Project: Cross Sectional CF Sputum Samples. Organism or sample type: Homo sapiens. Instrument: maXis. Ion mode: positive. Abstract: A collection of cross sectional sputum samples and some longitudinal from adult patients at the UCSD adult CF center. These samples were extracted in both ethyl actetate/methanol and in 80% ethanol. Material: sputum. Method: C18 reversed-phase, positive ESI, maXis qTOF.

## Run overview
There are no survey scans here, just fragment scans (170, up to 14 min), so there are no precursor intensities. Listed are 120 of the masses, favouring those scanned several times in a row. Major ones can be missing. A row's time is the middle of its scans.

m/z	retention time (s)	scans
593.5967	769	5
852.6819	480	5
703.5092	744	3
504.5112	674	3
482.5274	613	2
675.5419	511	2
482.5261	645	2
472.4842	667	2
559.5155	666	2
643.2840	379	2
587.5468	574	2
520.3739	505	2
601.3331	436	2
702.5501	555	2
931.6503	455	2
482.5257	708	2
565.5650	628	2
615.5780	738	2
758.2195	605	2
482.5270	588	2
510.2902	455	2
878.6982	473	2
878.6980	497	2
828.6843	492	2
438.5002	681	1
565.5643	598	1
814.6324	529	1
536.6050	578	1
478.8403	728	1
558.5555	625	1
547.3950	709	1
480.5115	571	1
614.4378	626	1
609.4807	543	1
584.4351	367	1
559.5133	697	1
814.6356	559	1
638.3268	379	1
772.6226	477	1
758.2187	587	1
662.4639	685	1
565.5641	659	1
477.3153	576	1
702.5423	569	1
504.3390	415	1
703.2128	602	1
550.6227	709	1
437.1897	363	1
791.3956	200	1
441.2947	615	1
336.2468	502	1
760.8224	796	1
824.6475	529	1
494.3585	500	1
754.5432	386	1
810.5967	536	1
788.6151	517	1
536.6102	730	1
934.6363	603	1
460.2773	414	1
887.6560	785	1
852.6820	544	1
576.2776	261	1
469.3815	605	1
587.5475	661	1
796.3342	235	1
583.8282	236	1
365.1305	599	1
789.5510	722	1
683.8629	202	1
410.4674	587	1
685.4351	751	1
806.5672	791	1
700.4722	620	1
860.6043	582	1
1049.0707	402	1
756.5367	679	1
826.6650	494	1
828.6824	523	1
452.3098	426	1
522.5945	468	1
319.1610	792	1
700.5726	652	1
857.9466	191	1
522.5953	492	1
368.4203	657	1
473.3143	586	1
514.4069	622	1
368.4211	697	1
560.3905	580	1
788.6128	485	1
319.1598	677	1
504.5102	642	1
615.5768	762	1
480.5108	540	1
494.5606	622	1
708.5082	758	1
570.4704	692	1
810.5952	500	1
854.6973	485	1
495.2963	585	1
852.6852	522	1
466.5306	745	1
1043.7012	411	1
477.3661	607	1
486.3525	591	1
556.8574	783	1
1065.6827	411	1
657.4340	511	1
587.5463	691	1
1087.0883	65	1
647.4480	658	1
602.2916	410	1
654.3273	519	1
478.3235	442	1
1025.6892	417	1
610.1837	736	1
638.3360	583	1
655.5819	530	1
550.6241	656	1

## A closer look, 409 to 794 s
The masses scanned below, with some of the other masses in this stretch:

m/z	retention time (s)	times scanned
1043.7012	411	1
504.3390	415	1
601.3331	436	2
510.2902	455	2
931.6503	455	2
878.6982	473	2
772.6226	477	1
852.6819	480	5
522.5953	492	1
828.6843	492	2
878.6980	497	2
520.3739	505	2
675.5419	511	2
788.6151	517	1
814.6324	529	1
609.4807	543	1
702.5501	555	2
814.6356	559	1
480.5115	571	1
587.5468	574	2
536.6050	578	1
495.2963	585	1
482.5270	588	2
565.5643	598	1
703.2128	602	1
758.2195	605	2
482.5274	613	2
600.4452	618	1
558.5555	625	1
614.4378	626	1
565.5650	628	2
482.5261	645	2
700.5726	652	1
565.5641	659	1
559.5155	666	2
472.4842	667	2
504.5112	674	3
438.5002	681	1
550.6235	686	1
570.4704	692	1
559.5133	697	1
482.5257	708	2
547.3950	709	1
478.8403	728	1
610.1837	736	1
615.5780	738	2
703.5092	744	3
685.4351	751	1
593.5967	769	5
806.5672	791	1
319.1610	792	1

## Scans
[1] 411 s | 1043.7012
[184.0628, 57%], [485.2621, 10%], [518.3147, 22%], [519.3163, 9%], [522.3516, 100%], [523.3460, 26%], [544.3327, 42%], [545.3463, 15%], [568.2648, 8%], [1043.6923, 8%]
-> Best ion formula, uncertain: C52H105N2O14P2+. Another ion of the same compound would help confirm this. Much of the strong signal is not assigned to this ion.

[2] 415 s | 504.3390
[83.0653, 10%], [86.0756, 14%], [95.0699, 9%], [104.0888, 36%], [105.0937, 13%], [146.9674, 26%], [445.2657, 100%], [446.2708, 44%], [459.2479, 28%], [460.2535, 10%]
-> Best ion formula, uncertain: C24H52NNaO6P+. A better scan would help confirm this. Much of the strong signal is not assigned to this ion.

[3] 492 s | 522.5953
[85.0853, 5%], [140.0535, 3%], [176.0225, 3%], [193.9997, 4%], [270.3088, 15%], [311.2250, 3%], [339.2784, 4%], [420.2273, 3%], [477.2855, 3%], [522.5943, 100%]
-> Best ion formula, uncertain: C36H76N+. A better scan would help confirm this.

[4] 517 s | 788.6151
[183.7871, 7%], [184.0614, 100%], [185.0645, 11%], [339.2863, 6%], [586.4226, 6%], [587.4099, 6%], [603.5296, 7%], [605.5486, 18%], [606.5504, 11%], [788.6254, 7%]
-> A weak lead: PC 36:1, C44H86NO8P, [M+H]+. A better scan would help confirm this.
Assigned peaks:
  m/z 788.6254 C44H87NO8P+ (precursor)
  m/z 605.5486 C39H73O4+
  m/z 587.4099 C32H60O7P+
  m/z 586.4226 C32H61NO6P+
  m/z 184.0614 C8H10NO4+

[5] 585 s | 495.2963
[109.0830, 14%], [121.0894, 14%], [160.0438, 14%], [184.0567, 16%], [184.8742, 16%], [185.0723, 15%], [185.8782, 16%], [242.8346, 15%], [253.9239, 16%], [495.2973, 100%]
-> Best ion formula, uncertain: C31H40N2NaO2+. Another ion of the same compound would help confirm this.

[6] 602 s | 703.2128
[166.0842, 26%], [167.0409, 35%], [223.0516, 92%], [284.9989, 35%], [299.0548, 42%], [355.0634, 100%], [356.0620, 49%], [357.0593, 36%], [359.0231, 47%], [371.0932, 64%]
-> Formula candidates: C24H39N4O20+, score 0.18. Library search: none.

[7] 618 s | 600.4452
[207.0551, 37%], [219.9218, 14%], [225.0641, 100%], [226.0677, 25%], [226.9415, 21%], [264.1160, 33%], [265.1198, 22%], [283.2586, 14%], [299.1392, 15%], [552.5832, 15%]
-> Best ion formula, uncertain: C33H62NO8+. A better scan would help confirm this.

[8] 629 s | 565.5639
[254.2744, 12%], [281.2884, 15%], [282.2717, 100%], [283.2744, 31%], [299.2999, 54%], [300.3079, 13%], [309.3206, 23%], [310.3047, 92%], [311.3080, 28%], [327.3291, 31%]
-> Best ion formula, uncertain: C36H73N2O2+. Much of the strong signal is not assigned to this ion.

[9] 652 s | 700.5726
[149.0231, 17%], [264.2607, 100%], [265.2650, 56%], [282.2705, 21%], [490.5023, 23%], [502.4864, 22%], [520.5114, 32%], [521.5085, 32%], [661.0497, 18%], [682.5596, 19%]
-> Best ion formula, uncertain: C40H78NO8+. Much of the strong signal is not assigned to this ion.

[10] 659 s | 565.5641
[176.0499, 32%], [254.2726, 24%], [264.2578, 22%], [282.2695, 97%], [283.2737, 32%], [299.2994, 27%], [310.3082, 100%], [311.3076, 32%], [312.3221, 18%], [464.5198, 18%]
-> Best ion formula, uncertain: C36H73N2O2+. A better scan would help confirm this. Much of the strong signal is not assigned to this ion.

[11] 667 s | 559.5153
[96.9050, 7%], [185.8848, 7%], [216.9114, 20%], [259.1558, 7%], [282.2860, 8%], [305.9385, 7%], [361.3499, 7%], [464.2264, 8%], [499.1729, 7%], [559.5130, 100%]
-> Best ion formula, uncertain: C34H68N2NaO2+. Another ion of the same compound would help confirm this.

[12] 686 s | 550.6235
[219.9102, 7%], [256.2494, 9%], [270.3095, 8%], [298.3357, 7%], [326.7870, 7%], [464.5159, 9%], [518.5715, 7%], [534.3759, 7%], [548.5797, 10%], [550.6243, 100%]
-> Best ion formula, uncertain: C38H80N+. A better scan would help confirm this.

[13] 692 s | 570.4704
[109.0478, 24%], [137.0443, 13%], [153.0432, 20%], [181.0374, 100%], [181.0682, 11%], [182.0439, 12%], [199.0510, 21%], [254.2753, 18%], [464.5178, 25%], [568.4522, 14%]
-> Best ion formula, uncertain: C33H64NO6+. Another ion of the same compound would help confirm this.

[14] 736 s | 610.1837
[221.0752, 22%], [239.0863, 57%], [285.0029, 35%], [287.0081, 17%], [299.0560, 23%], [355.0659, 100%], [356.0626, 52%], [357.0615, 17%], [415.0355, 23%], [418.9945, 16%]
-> Reads as siloxane background ion. A better scan would help confirm this.

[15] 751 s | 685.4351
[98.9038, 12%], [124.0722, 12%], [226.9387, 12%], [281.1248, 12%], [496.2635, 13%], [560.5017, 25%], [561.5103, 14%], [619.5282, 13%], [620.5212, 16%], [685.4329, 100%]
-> Composition C42H63NaO4P+; not identified further. Another ion of the same compound would help confirm this.

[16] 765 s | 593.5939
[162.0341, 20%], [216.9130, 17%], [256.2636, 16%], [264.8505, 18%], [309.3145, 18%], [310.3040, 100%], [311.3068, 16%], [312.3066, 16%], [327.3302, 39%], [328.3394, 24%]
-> Best ion formula, uncertain: C38H77N2O2+. A better scan would help confirm this. Much of the strong signal is not assigned to this ion.

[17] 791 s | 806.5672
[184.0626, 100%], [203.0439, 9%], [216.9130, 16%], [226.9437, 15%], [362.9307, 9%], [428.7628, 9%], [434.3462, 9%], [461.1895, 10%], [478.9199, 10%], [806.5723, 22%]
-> Best ion formula, uncertain: C46H81NO8P+. A better scan would help confirm this. Much of the strong signal is not assigned to this ion.

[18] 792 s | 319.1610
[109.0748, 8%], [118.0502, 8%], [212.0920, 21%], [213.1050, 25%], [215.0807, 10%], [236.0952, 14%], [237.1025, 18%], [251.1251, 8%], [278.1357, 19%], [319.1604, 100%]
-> Best ion formula, uncertain: C18H21F2N2O+.

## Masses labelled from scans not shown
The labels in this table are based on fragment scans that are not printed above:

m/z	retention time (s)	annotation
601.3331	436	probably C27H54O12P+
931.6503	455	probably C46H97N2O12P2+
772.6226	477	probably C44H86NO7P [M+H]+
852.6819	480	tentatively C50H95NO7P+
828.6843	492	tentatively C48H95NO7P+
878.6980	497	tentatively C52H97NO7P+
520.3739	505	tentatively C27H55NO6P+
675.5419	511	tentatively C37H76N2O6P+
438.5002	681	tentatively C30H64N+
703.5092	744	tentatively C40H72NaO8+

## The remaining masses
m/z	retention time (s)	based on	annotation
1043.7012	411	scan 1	tentatively C52H105N2O14P2+ (the spectrum may be mixed)
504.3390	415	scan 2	tentatively C24H52NNaO6P+ (the spectrum may be mixed)
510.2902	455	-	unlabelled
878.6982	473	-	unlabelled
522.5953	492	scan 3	tentatively C36H76N+
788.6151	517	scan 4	tentatively PC 36:1, C44H86NO8P [M+H]+
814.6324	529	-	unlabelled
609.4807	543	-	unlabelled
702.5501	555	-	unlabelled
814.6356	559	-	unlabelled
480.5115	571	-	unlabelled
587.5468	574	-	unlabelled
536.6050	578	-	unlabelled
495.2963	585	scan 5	tentatively C31H40N2NaO2+
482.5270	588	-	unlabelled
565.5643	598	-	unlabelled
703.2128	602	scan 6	unlabelled
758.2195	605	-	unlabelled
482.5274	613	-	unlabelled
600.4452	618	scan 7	tentatively C33H62NO8+
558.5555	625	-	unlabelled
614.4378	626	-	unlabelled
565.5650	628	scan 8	tentatively C36H73N2O2+ (the spectrum may be mixed)
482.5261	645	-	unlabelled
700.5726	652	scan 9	tentatively C40H78NO8+ (the spectrum may be mixed)
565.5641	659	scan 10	tentatively C36H73N2O2+ (the spectrum may be mixed)
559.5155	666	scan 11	tentatively C34H68N2NaO2+
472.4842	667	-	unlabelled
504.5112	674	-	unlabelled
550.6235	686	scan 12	tentatively C38H80N+
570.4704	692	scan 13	tentatively C33H64NO6+
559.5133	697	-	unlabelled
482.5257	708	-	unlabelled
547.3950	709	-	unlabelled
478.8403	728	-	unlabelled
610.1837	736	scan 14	probably a siloxane background ion
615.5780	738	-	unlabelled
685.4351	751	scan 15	probably C42H63NaO4P+
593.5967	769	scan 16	tentatively C38H77N2O2+ (the spectrum may be mixed)
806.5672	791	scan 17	tentatively C46H81NO8P+ (the spectrum may be mixed)
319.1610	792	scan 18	tentatively C18H21F2N2O+